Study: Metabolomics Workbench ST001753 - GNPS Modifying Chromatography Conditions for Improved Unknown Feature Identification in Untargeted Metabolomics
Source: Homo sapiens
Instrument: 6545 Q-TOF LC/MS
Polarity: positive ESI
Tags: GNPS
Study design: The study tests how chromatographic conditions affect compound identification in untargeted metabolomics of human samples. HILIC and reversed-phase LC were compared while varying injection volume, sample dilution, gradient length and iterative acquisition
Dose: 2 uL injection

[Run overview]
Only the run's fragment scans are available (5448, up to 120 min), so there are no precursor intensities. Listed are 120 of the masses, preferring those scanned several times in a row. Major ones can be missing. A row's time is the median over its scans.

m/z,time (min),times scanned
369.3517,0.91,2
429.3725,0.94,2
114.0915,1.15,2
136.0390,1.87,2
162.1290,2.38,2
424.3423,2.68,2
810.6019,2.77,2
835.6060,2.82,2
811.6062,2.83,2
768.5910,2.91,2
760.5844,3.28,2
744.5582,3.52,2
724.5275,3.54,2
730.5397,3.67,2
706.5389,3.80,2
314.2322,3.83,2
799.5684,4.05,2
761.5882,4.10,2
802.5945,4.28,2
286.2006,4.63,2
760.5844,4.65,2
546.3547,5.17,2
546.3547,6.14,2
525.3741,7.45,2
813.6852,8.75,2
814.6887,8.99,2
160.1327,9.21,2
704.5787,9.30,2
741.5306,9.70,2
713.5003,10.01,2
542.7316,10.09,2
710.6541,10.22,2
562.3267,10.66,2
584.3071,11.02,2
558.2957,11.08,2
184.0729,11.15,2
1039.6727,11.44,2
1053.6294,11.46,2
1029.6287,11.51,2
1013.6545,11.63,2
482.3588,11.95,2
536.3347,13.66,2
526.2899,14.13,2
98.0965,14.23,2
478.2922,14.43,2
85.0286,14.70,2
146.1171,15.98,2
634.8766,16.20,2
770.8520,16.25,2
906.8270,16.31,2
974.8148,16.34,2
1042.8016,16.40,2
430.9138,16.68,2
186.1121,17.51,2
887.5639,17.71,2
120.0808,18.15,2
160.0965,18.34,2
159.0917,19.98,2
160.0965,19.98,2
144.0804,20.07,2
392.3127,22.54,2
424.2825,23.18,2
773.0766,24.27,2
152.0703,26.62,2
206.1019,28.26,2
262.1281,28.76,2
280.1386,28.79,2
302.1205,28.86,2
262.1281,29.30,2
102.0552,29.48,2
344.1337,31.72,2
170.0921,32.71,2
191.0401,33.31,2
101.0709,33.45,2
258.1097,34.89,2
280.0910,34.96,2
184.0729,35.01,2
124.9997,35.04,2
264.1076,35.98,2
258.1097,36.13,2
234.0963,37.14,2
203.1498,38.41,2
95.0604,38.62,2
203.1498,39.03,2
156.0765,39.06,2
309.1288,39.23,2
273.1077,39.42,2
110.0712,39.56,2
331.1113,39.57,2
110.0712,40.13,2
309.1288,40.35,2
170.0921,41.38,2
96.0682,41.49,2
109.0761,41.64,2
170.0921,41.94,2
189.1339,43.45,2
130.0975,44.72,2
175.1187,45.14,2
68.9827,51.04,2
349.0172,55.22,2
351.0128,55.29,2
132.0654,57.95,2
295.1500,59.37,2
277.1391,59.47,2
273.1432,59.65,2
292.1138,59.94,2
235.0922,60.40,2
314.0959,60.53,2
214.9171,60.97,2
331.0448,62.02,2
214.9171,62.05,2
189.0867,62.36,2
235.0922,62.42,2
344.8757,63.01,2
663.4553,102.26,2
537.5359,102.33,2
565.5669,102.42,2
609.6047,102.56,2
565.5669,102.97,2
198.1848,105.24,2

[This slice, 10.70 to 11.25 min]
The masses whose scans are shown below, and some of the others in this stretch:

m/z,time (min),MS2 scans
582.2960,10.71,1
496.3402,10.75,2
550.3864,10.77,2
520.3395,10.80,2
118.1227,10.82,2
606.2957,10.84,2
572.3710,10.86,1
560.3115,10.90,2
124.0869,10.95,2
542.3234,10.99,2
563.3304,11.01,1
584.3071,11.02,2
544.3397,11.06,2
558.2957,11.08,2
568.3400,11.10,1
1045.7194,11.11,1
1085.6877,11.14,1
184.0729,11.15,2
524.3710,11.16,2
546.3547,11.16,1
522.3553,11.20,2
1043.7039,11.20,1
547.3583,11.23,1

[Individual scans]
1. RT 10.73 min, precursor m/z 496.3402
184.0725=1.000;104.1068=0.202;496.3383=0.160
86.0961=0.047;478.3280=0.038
LPC 16:0, C24H50NO7P, [M+H]+; lysophosphatidylcholine by its class-specific fragments.
Peaks: 496.3383: precursor | 184.0725: C5H15NO4P+ | 104.1068: C5H14NO+ | 86.0961: C5H12N+

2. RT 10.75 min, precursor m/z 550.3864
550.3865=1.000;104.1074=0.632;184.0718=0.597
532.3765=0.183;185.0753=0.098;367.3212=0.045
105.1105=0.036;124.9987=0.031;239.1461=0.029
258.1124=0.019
lysophosphatidylcholine; LPC 20:1; C28H56NO7P; [M+H]+.
Peaks: 550.3865: precursor | 532.3765: C28H55NO6P+ loss of H2O | 367.3212: C23H43O3+ | 184.0718: C5H15NO4P+ | 124.9987: C2H6O4P+ | 104.1074: C5H14NO+

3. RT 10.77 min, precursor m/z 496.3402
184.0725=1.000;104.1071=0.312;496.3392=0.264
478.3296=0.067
lysophosphatidylcholine; LPC 16:0; C24H50NO7P; [M+H]+.
Peaks: 496.3392: precursor | 478.3296: C24H49NO6P+ loss of H2O | 184.0725: C5H15NO4P+ | 104.1071: C5H14NO+

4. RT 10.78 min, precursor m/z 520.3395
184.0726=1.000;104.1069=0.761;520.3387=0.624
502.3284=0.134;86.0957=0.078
LPC 18:2, C26H50NO7P, [M+H]+; lysophosphatidylcholine by its class-specific fragments.
Peaks: 520.3387: precursor | 502.3284: C26H49NO6P+ loss of H2O | 184.0726: C5H15NO4P+ | 104.1069: C5H14NO+ | 86.0957: C5H12N+

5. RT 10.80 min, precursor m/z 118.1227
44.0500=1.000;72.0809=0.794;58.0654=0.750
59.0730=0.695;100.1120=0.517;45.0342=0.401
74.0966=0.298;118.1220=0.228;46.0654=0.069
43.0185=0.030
Level 2: N,N-Diethylethanolamine | C6H15NO | [M+H]+ | CCN(CC)CCO. Belongs to Organic nitrogen compounds > Organonitrogen compounds.
Peaks: 118.1220: precursor | 100.1120: C6H14N+ loss of H2O | 74.0966: C4H12N+ loss of C2H4O | 72.0809: C4H10N+ loss of C2H6O | 58.0654: C3H8N+ loss of C3H8O | 46.0654: C2H8N+ loss of C4H8O | 45.0342: C2H5O+ loss of C4H11N | 44.0500: C2H6N+ loss of C4H10O

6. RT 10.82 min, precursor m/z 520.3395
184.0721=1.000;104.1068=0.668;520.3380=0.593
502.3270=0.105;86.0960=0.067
lysophosphatidylcholine; LPC 18:2; C26H50NO7P; [M+H]+.
Peaks: 520.3380: precursor | 502.3270: C26H49NO6P+ loss of H2O | 184.0721: C5H15NO4P+ | 104.1068: C5H14NO+ | 86.0960: C5H12N+

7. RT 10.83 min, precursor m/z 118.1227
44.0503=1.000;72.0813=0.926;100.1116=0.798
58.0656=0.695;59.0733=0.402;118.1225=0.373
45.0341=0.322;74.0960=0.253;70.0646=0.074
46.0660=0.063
[M+H]+ of N,N-Diethylethanolamine (C6H15NO); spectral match. CCN(CC)CCO. Class: Organic nitrogen compounds / Organonitrogen compounds.
Peaks: 118.1225: precursor | 100.1116: C6H14N+ loss of H2O | 74.0960: C4H12N+ loss of C2H4O | 72.0813: C4H10N+ loss of C2H6O | 70.0646: C4H8N+ | 58.0656: C3H8N+ loss of C3H8O | 46.0660: C2H8N+ loss of C4H8O | 45.0341: C2H5O+ loss of C4H11N | 44.0503: C2H6N+ loss of C4H10O

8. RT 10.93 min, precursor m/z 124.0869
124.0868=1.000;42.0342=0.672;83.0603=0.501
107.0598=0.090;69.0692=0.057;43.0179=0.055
The ion is C6H10N3+.
Peaks: 124.0868: precursor | 107.0598: C6H7N2+ loss of NH3 | 83.0603: C4H7N2+ loss of C2H3N | 69.0692: C5H9+ loss of CHN3 | 42.0342: C2H4N+ loss of C4H6N2

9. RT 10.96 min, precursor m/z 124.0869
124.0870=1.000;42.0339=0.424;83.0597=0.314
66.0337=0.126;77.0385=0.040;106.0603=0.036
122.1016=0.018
The ion is C6H10N3+.
Peaks: 124.0870: precursor | 83.0597: C4H7N2+ loss of C2H3N | 66.0337: C4H4N+ loss of C2H6N2 | 42.0339: C2H4N+ loss of C4H6N2

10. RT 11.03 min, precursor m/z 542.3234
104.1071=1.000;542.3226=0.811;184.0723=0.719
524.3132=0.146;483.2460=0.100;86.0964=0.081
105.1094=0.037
Lipid LPC 20:5 (C28H48NO7P, [M+H]+), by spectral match. Belongs to lysophosphatidylcholine.
Peaks: 542.3226: precursor | 524.3132: C28H47NO6P+ loss of H2O | 184.0723: C5H15NO4P+ | 104.1071: C5H14NO+ | 86.0964: C5H12N+

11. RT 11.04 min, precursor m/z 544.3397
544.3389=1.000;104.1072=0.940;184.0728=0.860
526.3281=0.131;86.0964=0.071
lysophosphatidylcholine; LPC 20:4; C28H50NO7P; [M+H]+. Double-bond position and branching are not determined.
Peaks: 544.3389: precursor | 526.3281: C28H49NO6P+ loss of H2O | 184.0728: C5H15NO4P+ | 104.1072: C5H14NO+ | 86.0964: C5H12N+

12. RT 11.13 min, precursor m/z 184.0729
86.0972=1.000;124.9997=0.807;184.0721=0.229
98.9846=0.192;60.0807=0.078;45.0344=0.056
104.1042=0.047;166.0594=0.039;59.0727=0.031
The ion is C5H15NO4P+. Possibly formed in the source.
Peaks: 184.0721: precursor | 124.9997: C2H6O4P+ loss of C3H9N | 98.9846: H4O4P+ loss of C5H11N | 86.0972: C5H12N+ loss of H3PO4 | 60.0807: C3H10N+ | 45.0344: C2H5O+

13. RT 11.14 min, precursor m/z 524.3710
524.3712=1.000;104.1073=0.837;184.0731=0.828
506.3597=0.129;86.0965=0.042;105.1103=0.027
LPC 18:0, C26H54NO7P, [M+H]+; lysophosphatidylcholine by its class-specific fragments.
Peaks: 524.3712: precursor | 506.3597: C26H53NO6P+ loss of H2O | 184.0731: C5H15NO4P+ | 104.1073: C5H14NO+ | 86.0965: C5H12N+

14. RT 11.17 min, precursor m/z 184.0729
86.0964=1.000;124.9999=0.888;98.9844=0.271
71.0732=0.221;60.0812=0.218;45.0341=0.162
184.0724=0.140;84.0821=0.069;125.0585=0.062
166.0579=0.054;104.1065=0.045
The ion is C5H15NO4P+. Possibly formed in the source.
Peaks: 184.0724: precursor | 124.9999: C2H6O4P+ loss of C3H9N | 104.1065: C5H14NO+ loss of HPO3 | 98.9844: H4O4P+ loss of C5H11N | 86.0964: C5H12N+ loss of H3PO4 | 60.0812: C3H10N+ | 45.0341: C2H5O+

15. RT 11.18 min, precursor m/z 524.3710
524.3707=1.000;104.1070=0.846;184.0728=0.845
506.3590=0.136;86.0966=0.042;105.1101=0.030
Fragments are those of a lysophosphatidylcholine. Mass fits LPC 18:0, C26H54NO7P, as [M+H]+.
Peaks: 524.3707: precursor | 506.3590: C26H53NO6P+ loss of H2O | 184.0728: C5H15NO4P+ | 104.1070: C5H14NO+ | 86.0966: C5H12N+

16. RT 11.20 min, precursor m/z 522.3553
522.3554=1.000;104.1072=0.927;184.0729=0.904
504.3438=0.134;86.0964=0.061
LPC 18:1, C26H52NO7P, [M+H]+; lysophosphatidylcholine by its class-specific fragments.
Peaks: 522.3554: precursor | 504.3438: C26H51NO6P+ loss of H2O | 184.0729: C5H15NO4P+ | 104.1072: C5H14NO+ | 86.0964: C5H12N+

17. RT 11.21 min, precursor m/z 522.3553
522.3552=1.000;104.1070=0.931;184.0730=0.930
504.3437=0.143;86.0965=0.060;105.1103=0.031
Fragments are those of a lysophosphatidylcholine. Mass fits LPC 18:1, C26H52NO7P, as [M+H]+.
Peaks: 522.3552: precursor | 504.3437: C26H51NO6P+ loss of H2O | 184.0730: C5H15NO4P+ | 104.1070: C5H14NO+ | 86.0965: C5H12N+

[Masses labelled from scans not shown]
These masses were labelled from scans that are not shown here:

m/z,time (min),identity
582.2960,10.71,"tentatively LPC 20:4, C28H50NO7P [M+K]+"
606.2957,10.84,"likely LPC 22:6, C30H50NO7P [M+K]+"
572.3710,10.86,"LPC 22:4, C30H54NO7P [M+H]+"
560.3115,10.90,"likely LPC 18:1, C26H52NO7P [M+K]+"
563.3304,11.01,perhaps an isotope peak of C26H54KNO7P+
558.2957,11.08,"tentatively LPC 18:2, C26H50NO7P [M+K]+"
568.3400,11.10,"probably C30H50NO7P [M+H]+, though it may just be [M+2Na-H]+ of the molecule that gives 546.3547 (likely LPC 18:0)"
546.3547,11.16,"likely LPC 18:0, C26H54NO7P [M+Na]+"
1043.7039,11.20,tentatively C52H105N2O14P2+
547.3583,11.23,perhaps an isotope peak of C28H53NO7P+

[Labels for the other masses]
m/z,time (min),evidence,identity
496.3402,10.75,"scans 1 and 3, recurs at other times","LPC 16:0, C24H50NO7P [M+H]+ (perhaps background, or a peak's tail)"
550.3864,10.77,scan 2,"LPC 20:1, C28H56NO7P [M+H]+"
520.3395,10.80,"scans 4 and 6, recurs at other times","LPC 18:2, C26H50NO7P [M+H]+ (perhaps background, or a peak's tail)"
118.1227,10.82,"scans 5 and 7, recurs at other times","putatively N,N-Diethylethanolamine, C6H15NO [M+H]+, usually a lab contaminant (perhaps background, or a peak's tail)"
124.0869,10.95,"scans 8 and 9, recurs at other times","C6H10N3+ (perhaps background, or a peak's tail)"
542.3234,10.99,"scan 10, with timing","putatively LPC 20:5, C28H48NO7P [M+H]+, though it may just be [M+Na]+ of the molecule that gives 558.2957 (tentatively LPC 18:2)"
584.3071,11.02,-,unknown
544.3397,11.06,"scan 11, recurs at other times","LPC 20:4, C28H50NO7P [M+H]+ (perhaps background, or a peak's tail)"
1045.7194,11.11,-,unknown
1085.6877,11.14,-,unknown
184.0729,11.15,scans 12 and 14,C5H15NO4P+
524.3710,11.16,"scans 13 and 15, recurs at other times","LPC 18:0, C26H54NO7P [M+H]+ (perhaps background, or a peak's tail)"
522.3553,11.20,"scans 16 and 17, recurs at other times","LPC 18:1, C26H52NO7P [M+H]+ (perhaps background, or a peak's tail)"